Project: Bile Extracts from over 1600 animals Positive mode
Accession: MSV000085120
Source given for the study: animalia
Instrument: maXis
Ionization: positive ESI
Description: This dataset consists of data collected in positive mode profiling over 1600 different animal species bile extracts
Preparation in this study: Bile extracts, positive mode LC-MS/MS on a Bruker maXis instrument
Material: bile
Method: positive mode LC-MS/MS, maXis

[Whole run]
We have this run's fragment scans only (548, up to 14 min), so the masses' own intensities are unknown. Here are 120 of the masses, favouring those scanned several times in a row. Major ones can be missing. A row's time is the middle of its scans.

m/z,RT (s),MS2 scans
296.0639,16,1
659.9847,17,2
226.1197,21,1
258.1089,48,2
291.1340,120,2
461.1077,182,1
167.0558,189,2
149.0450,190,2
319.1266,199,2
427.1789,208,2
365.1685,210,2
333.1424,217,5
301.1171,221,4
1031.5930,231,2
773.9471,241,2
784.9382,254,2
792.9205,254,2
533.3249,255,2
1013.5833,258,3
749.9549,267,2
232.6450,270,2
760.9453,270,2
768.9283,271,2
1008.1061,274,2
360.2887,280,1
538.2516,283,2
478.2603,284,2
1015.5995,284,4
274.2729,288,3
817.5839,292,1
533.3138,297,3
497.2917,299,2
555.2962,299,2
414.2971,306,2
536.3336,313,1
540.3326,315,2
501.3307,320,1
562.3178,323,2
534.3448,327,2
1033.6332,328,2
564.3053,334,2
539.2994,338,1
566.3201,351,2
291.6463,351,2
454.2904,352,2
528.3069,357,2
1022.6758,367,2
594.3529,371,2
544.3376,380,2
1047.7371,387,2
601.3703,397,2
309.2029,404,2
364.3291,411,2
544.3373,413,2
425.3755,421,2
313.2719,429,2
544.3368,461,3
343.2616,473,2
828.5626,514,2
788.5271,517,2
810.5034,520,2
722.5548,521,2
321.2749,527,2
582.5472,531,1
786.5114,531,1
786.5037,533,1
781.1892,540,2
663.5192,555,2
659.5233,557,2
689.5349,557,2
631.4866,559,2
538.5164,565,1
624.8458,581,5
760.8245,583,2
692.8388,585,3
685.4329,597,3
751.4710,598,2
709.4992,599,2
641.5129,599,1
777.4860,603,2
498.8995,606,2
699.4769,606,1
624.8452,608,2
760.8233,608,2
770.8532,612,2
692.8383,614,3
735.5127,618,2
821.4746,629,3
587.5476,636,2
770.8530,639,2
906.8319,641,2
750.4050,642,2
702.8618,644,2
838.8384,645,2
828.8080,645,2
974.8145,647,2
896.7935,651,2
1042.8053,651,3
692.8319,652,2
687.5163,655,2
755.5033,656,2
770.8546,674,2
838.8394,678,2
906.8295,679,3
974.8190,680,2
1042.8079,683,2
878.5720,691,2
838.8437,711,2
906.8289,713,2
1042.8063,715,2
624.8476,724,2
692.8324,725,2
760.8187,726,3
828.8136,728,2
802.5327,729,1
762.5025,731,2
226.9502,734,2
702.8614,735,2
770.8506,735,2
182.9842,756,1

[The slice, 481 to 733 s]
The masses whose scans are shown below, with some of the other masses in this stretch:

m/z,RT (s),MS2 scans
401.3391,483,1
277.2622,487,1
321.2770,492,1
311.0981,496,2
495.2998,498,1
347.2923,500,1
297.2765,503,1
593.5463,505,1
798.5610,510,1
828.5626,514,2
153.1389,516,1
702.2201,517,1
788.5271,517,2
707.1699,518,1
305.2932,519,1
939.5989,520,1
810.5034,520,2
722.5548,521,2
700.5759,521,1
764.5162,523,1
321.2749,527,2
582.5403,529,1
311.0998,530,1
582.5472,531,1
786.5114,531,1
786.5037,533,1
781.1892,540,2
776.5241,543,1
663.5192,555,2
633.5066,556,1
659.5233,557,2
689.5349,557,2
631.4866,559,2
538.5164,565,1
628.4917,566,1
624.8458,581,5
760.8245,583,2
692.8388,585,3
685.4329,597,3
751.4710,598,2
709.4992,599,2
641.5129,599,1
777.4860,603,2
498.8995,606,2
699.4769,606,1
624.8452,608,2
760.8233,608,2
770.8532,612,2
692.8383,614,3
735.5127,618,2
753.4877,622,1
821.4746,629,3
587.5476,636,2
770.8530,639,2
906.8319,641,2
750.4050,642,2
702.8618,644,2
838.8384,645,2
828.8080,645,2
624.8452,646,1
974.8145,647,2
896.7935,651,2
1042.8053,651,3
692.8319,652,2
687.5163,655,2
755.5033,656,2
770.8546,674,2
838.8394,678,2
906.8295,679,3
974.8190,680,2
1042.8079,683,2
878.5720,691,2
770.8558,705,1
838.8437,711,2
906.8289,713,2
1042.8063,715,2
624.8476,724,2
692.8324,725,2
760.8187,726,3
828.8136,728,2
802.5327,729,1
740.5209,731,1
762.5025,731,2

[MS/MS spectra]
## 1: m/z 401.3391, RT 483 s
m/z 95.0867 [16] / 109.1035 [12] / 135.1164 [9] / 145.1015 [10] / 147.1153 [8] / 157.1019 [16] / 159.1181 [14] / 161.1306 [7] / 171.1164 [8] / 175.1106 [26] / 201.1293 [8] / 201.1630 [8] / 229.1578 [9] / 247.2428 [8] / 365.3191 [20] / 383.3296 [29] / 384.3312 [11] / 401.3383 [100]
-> C27H45O2+; most likely C27H44O2 as [M+H]+. No structure assigned. Class: Steroids and steroid derivatives.
Peak formulas, by exact mass: m/z 401.3383 precursor; m/z 383.3296 C27H43O+; m/z 365.3191 C27H41+; m/z 247.2428 C18H31+; m/z 229.1578 C16H21O+; m/z 201.1630 C15H21+; m/z 201.1293 C14H17O+; m/z 175.1106 C12H15O+; m/z 171.1164 C13H15+; m/z 159.1181 C12H15+; m/z 157.1019 C12H13+; m/z 145.1015 C11H13+; m/z 135.1164 C10H15+; m/z 95.0867 C7H11+
Chance of each structure for C27H44O2 [M+H]+: 7-Oxocholesterol, CC(C)CCCC(C)C1CCC2C3C(=O)C=C4CC(O)CCC4(C)C3CCC12C (0.48); Cholesta-5,7-diene-1,3-diol, CC(C)CCCC(C)C1CCC2C3=CC=C4CC(O)CC(O)C4(C)C3CCC21C (0.10); CC(C)CCCC(C)C1CCC2C3C(C=O)=C4CC(O)CCC4(C)C3CCC12C (0.05); alfacalcidol, C=C1C(=CC=C2CCCC3(C)C2CCC3C(C)CCCC(C)C)CC(O)CC1O (0.04); something else (0.33)

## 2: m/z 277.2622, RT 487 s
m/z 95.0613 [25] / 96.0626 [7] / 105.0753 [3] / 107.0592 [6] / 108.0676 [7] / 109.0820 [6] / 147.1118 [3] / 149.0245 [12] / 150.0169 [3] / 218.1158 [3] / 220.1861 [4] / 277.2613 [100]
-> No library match. Formula: undetermined. Low-mass fragments fit 95.0613 C5H7N2+.

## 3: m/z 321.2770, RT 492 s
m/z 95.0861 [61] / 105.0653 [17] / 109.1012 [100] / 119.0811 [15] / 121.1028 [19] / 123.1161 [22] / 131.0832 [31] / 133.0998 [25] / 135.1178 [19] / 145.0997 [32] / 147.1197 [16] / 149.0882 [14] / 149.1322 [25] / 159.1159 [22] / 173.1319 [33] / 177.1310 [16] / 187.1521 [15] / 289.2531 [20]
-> Best ion formula, uncertain: C21H37O2+.
Peak formulas, by exact mass: m/z 289.2531 C20H33O+; m/z 173.1319 C13H17+; m/z 159.1159 C12H15+; m/z 149.1322 C11H17+; m/z 145.0997 C11H13+; m/z 135.1178 C10H15+; m/z 133.0998 C10H13+; m/z 123.1161 C9H15+; m/z 121.1028 C9H13+; m/z 109.1012 C8H13+; m/z 95.0861 C7H11+
Chance of each structure for C21H36O2 [M+H]+: pregnanediol, CC(O)C1CCC2C3CCC4CC(O)CCC4(C)C3CCC12C (0.11); something else (0.89)

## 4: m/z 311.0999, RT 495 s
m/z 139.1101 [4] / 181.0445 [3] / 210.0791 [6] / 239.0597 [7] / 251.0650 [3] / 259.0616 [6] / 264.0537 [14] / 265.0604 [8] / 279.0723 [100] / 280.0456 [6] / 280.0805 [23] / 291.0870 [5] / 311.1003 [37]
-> [M+H]+ of C15H13F3N2O2; best candidate, uncertain: COC(=O)c1cccnc1Nc1cccc(C(F)(F)F)c1C.
Peak formulas, by exact mass: m/z 311.1003 precursor; m/z 279.0723 C14H10F3N2O+; m/z 265.0604 C13H8F3N2O+
Chance of each structure for C15H13F3N2O2 [M+H]+: COC(=O)c1cccnc1Nc1cccc(C(F)(F)F)c1C (0.53); something else (0.47)

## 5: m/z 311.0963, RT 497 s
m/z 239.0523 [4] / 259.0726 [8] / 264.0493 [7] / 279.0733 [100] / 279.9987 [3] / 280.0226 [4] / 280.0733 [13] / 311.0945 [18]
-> [M+H]+ of C15H13F3N2O2; best candidate, uncertain: COC(=O)c1cccnc1Nc1cccc(C(F)(F)F)c1C.
Peak formulas, by exact mass: m/z 279.0733 C14H10F3N2O+
Chance of each structure for C15H13F3N2O2 [M+H]+: COC(=O)c1cccnc1Nc1cccc(C(F)(F)F)c1C (0.54); something else (0.46)

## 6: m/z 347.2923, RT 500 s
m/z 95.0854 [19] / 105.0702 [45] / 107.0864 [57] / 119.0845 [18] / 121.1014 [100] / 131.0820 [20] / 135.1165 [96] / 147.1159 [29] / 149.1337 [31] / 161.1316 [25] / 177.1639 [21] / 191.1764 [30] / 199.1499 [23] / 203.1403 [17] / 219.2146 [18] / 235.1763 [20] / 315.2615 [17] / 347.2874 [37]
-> The ion is C23H39O2+.
Peak formulas, by exact mass: m/z 177.1639 C13H21+; m/z 161.1316 C12H17+; m/z 149.1337 C11H17+; m/z 147.1159 C11H15+; m/z 135.1165 C10H15+; m/z 121.1014 C9H13+; m/z 119.0845 C9H11+; m/z 107.0864 C8H11+; m/z 105.0702 C8H9+; m/z 95.0854 C7H11+

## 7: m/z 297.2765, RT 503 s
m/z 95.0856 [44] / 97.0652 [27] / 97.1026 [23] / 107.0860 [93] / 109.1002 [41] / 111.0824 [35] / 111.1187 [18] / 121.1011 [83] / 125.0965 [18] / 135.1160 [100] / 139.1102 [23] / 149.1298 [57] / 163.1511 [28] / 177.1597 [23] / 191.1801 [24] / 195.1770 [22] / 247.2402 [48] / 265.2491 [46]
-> Tentatively the lipid FA 18:1 methyl ester (C19H36O2, [M+H]+).
Peak formulas, by exact mass: m/z 247.2402 C18H31+; m/z 139.1102 C9H15O+; m/z 135.1160 C10H15+; m/z 125.0965 C8H13O+; m/z 121.1011 C9H13+; m/z 109.1002 C8H13+; m/z 107.0860 C8H11+; m/z 97.1026 C7H13+; m/z 97.0652 C6H9O+; m/z 95.0856 C7H11+

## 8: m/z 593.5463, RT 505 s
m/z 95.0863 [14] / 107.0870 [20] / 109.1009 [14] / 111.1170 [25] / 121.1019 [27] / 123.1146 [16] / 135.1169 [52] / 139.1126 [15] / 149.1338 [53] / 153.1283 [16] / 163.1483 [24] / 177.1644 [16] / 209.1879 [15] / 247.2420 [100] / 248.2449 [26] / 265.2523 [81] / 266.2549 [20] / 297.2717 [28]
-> Appears at about the same time as scan 7, and together they fit one molecule, C19H36O2, as [M+H]+ there and [2M+H]+ here. The ion is then C38H73O4+.
Peak formulas, by exact mass: m/z 265.2523 C18H33O+; m/z 247.2420 C18H31+; m/z 177.1644 C13H21+; m/z 163.1483 C12H19+; m/z 153.1283 C10H17O+; m/z 149.1338 C11H17+; m/z 139.1126 C9H15O+; m/z 135.1169 C10H15+; m/z 121.1019 C9H13+; m/z 111.1170 C8H15+; m/z 109.1009 C8H13+; m/z 107.0870 C8H11+; m/z 95.0863 C7H11+

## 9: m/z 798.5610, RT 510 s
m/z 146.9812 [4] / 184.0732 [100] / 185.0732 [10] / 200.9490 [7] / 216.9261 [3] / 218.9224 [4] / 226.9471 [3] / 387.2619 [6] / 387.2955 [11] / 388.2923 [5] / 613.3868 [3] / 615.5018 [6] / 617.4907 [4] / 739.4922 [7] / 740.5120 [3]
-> C44H81NO9P+; most likely C44H80NO9P as [M+H]+. No structure assigned.
Peak formulas, by exact mass: m/z 739.4922 C41H72O9P+; m/z 184.0732 C5H15NO4P+

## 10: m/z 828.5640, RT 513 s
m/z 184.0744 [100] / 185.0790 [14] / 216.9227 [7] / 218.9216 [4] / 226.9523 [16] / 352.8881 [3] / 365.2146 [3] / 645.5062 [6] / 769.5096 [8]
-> Best ion formula, uncertain: C43H84NNaO10P+. This scan alone may not settle the call.

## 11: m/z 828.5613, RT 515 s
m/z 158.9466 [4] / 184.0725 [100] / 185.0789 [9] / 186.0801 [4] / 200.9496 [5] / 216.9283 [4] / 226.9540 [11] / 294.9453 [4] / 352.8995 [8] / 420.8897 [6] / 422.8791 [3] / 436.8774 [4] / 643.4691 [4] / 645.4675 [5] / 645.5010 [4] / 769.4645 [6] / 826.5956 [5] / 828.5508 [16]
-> Best ion formula, uncertain: C43H84NNaO10P+. This scan alone may not settle the call.
Peak formulas, by exact mass: m/z 185.0789 C7H14NaO4+

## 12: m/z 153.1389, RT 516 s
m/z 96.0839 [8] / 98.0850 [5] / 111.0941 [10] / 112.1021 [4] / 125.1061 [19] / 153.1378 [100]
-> The ion is C9H17N2+. Class: Azepanes. This scan alone may not settle the call.
Peak formulas, by exact mass: m/z 153.1378 precursor; m/z 125.1061 C7H13N2+

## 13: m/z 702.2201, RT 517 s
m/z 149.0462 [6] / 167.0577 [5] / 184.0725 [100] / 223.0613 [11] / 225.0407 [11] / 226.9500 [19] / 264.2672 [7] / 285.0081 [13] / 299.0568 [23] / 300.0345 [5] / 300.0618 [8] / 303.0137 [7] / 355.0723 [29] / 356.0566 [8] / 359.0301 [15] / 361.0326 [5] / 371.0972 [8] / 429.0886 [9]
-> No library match. Formula candidates: C34H40NO13S+ 0.12.

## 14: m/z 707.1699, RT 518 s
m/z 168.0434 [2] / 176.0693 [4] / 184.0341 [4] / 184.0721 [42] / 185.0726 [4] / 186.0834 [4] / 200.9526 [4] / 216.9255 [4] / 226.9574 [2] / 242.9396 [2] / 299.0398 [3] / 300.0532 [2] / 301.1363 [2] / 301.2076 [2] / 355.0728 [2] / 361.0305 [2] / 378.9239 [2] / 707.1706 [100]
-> Likely siloxane background ion. This scan alone may not settle the call.

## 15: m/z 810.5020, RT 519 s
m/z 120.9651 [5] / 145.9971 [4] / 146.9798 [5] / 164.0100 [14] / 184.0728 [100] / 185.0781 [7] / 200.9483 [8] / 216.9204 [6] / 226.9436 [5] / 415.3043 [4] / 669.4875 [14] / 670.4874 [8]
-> The ion is C45H74NNaO8P+. Class: Glycerophospholipids.

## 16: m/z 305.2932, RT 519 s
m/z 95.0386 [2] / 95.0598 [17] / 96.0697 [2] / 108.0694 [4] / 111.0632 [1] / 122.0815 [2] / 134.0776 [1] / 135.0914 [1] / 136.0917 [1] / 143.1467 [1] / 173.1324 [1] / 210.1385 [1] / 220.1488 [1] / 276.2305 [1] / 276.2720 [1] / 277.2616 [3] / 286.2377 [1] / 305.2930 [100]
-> [M+H]+ of C20H36N2, probably 77PPD, CC(C)CCC(C)Nc1ccc(NC(C)CCC(C)C)cc1. This scan alone may not settle the call.
Peak formulas, by exact mass: m/z 305.2930 precursor; m/z 277.2616 C18H33N2+; m/z 135.0914 C8H11N2+; m/z 95.0598 C5H7N2+
Chance of each structure for C20H36N2 [M+H]+: 77PPD, CC(C)CCC(C)Nc1ccc(NC(C)CCC(C)C)cc1 (0.70); something else (0.30)

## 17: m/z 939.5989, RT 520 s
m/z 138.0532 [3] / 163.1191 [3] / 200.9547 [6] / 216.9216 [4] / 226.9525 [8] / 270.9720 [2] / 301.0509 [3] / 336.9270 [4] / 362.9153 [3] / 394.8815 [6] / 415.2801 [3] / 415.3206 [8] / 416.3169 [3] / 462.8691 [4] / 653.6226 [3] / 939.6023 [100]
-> Best ion formula, uncertain: C49H89NaO13P+. This scan alone may not settle the call.

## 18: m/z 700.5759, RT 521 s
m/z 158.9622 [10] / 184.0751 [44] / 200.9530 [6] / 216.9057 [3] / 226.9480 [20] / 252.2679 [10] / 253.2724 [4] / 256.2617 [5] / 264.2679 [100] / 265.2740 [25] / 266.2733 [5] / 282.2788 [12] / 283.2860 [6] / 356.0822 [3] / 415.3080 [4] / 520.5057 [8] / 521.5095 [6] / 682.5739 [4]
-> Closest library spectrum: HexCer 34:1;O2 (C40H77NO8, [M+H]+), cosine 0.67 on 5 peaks; too weak to name it. Formula: undetermined.

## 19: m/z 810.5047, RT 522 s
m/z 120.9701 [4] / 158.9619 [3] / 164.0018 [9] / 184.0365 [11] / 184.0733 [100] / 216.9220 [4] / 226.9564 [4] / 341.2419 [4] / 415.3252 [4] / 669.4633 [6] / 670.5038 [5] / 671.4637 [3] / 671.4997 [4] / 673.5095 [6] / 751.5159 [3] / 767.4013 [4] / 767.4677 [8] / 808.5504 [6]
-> The ion is C45H74NNaO8P+. Class: Glycerophospholipids. This scan alone may not settle the call.
Peak formulas, by exact mass: m/z 767.4677 C43H69NaO8P+

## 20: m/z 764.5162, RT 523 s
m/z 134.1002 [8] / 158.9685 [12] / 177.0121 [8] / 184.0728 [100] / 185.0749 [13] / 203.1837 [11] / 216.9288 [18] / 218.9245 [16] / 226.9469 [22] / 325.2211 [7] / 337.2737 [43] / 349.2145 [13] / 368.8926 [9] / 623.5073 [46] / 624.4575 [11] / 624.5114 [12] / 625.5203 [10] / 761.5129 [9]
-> Best ion formula, uncertain: C43H75NO8P+.
Peak formulas, by exact mass: m/z 625.5203 C41H69O4+; m/z 623.5073 C41H67O4+; m/z 337.2737 C21H37O3+; m/z 184.0728 C5H15NO4P+; m/z 158.9685 CH4O7P+

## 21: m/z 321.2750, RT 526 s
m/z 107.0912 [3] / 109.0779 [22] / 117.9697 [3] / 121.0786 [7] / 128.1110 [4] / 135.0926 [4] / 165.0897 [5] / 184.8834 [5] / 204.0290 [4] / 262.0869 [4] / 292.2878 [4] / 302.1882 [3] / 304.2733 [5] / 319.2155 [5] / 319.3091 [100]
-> Best ion formula, uncertain: C19H38NaO2+. This ion alone may not settle the call. Much of the strong signal is not assigned to this ion.

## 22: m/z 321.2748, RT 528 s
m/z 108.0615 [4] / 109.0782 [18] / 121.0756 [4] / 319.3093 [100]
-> Best ion formula, uncertain: C19H38NaO2+. This ion alone may not settle the call. Much of the strong signal is not assigned to this ion.

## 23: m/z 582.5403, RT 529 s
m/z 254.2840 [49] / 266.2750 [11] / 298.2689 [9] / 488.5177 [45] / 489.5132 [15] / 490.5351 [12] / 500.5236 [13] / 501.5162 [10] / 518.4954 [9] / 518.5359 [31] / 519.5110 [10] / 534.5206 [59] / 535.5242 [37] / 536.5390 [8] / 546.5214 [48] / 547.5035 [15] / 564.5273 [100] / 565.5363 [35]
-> C36H72NO4+; most likely C36H71NO4 as [M+H]+. No structure assigned. This scan alone may not settle the call.
Peak formulas, by exact mass: m/z 547.5035 C36H67O3+; m/z 546.5214 C36H68NO2+; m/z 536.5390 C35H70NO2+; m/z 534.5206 C35H68NO2+; m/z 519.5110 C35H67O2+; m/z 518.4954 C34H64NO2+; m/z 500.5236 C35H66N+; m/z 490.5351 C34H68N+; m/z 488.5177 C34H66N+; m/z 254.2840 C17H36N+

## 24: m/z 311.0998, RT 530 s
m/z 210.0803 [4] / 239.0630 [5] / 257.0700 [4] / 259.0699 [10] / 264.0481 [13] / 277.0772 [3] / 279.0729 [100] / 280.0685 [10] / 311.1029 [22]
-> [M+H]+ of C15H13F3N2O2; best candidate, uncertain: COC(=O)c1cccnc1Nc1cccc(C(F)(F)F)c1C.
Peak formulas, by exact mass: m/z 311.1029 precursor; m/z 279.0729 C14H10F3N2O+; m/z 239.0630 C11H9F2N2O2+
Chance of each structure for C15H13F3N2O2 [M+H]+: COC(=O)c1cccnc1Nc1cccc(C(F)(F)F)c1C (0.52); something else (0.48)

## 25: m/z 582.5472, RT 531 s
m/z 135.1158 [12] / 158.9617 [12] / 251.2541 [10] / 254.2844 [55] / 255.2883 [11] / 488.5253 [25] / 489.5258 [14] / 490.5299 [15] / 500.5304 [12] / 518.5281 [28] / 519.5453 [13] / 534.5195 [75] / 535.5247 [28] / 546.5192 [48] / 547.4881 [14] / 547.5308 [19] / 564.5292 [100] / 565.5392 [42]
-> Best ion formula, uncertain: C36H72NO4+.
Peak formulas, by exact mass: m/z 546.5192 C36H68NO2+; m/z 534.5195 C35H68NO2+; m/z 518.5281 C35H68NO+; m/z 490.5299 C34H68N+; m/z 254.2844 C17H36N+; m/z 135.1158 C10H15+

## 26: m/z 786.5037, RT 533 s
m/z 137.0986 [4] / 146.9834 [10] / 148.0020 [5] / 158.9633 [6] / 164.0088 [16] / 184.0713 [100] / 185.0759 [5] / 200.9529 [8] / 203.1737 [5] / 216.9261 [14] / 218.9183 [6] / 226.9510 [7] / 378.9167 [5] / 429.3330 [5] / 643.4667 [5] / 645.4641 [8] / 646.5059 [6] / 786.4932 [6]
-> Best ion formula, uncertain: C43H74NNaO8P+. This scan alone may not settle the call.
Peak formulas, by exact mass: m/z 164.0088 C2H8NNaO4P+

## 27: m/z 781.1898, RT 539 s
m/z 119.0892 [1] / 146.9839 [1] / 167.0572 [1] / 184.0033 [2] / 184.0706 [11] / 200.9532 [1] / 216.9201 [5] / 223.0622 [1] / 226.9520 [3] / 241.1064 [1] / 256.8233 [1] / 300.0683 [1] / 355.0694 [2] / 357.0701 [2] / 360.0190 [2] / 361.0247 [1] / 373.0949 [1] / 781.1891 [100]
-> Likely siloxane background ion. This scan alone may not settle the call.

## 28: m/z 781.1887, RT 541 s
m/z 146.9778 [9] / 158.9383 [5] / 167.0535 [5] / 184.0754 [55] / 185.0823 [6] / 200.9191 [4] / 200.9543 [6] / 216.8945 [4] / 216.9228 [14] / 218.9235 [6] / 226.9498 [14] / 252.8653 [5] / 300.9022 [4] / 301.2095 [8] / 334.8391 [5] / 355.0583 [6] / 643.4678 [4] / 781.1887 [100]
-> Likely siloxane background ion. This scan alone may not settle the call.

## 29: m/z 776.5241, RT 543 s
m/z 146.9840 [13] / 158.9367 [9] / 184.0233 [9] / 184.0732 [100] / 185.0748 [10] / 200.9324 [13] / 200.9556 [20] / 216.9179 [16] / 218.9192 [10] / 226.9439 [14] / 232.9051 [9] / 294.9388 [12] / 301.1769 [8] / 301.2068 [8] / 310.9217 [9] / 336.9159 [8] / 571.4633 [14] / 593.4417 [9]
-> Best ion formula, uncertain: C44H75NO8P+.
Peak formulas, by exact mass: m/z 184.0732 C5H15NO4P+; m/z 184.0233 C7H6NO5+; m/z 146.9840 C4H4O4P+

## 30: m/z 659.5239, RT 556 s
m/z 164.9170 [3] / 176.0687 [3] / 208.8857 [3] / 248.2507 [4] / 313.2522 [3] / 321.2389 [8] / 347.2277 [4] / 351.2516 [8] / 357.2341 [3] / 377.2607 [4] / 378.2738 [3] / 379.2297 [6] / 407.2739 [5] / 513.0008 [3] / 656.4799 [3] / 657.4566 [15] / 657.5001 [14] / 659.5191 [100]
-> The ion is C39H72NaO6+. This scan alone may not settle the call.

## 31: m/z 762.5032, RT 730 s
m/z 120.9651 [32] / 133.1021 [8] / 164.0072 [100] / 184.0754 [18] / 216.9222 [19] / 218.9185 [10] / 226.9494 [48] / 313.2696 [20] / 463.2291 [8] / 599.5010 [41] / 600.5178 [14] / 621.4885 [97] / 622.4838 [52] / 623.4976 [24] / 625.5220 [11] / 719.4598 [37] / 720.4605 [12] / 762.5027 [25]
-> The ion is C41H74NNaO8P+. Class: Glycerophospholipids.
Peak formulas, by exact mass: m/z 762.5027 precursor; m/z 719.4598 C39H69NaO8P+; m/z 625.5220 C39H70NaO4+; m/z 184.0754 C12H10NO+; m/z 164.0072 C2H8NNaO4P+; m/z 133.1021 C10H13+

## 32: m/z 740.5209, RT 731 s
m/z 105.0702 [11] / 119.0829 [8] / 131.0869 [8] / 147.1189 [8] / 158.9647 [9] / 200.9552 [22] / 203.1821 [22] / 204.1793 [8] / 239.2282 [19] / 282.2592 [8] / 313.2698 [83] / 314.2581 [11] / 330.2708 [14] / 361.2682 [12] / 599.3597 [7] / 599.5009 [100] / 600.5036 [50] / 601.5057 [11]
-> phosphatidylethanolamine; PE 36:4; C41H74NO8P; [M+H]+. Only the total of carbons and double bonds is known.
Peak formulas, by exact mass: m/z 599.5009 C39H67O4+; m/z 131.0869 C10H11+; m/z 105.0702 C8H9+

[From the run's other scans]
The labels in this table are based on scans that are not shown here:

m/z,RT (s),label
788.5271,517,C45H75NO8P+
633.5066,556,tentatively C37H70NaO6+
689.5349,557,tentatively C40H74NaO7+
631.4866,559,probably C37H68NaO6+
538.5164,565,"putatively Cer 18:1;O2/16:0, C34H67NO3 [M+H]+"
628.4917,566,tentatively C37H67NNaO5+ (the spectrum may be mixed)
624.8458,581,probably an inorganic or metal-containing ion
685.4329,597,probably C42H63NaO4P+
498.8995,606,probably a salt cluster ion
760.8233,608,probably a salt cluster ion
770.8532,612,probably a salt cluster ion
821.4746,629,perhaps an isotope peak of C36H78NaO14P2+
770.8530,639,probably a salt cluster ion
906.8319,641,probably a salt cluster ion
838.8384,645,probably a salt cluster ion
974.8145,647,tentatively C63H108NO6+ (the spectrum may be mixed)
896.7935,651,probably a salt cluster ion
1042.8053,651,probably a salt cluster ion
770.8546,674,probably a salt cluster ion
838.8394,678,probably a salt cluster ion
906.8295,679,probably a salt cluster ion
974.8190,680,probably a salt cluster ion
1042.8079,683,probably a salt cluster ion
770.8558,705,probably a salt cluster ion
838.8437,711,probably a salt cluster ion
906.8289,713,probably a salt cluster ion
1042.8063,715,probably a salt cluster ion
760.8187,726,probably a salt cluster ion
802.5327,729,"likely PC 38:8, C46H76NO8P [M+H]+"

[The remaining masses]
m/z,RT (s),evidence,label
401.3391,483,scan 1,probably C27H44O2 [M+H]+
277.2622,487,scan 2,unlabelled
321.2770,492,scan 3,tentatively C21H37O2+
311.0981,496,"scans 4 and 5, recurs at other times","tentatively COC(=O)c1cccnc1Nc1cccc(C(F)(F)F)c1C, C15H13F3N2O2 [M+H]+ (perhaps background, or a peak's tail)"
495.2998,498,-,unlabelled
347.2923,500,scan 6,C23H39O2+
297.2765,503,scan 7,"tentatively FA 18:1 methyl ester, C19H36O2 [M+H]+"
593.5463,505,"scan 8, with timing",probably [2M+H]+ of the molecule that gives 297.2765 (tentatively FA 18:1 methyl ester)
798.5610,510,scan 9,probably C44H80NO9P [M+H]+
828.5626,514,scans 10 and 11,tentatively C43H84NNaO10P+
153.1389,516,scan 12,probably C9H17N2+
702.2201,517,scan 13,unlabelled
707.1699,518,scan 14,probably a siloxane background ion
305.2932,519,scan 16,"likely 77PPD, C20H36N2 [M+H]+, usually a lab contaminant"
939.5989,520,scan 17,tentatively C49H89NaO13P+
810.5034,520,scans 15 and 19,C45H74NNaO8P+
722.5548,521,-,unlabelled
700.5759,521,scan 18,unlabelled
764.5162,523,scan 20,tentatively C43H75NO8P+
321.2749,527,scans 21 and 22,tentatively C19H38NaO2+ (the spectrum may be mixed)
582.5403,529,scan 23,probably C36H71NO4 [M+H]+
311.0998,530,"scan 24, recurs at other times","tentatively COC(=O)c1cccnc1Nc1cccc(C(F)(F)F)c1C, C15H13F3N2O2 [M+H]+ (perhaps background, or a peak's tail)"
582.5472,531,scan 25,tentatively C36H72NO4+
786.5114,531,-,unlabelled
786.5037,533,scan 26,tentatively C43H74NNaO8P+
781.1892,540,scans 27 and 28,probably a siloxane background ion
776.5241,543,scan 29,tentatively C44H75NO8P+
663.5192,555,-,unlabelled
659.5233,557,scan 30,probably C39H72NaO6+
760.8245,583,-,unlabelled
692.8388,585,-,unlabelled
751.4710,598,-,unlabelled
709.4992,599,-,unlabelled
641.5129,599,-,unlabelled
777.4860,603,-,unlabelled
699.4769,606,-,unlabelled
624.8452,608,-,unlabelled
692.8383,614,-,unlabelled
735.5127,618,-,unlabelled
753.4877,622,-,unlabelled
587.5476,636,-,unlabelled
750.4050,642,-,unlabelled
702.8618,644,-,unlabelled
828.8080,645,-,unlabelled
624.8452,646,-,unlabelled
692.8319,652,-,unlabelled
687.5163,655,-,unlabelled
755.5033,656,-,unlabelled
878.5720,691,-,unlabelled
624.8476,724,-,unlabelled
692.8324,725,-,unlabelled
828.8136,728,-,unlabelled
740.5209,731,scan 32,"PE 36:4, C41H74NO8P [M+H]+"
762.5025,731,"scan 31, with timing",probably [M+Na]+ of the molecule that gives 740.5209 (PE 36:4)

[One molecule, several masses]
- At 503 s, 2 masses probably come from one molecule, tentatively FA 18:1 methyl ester (C19H36O2): 297.2765 [M+H]+ and 593.5463 [2M+H]+.
- At 731 s, 2 masses probably come from one molecule, PE 36:4 (C41H74NO8P): 740.5209 [M+H]+ and 762.5025 [M+Na]+.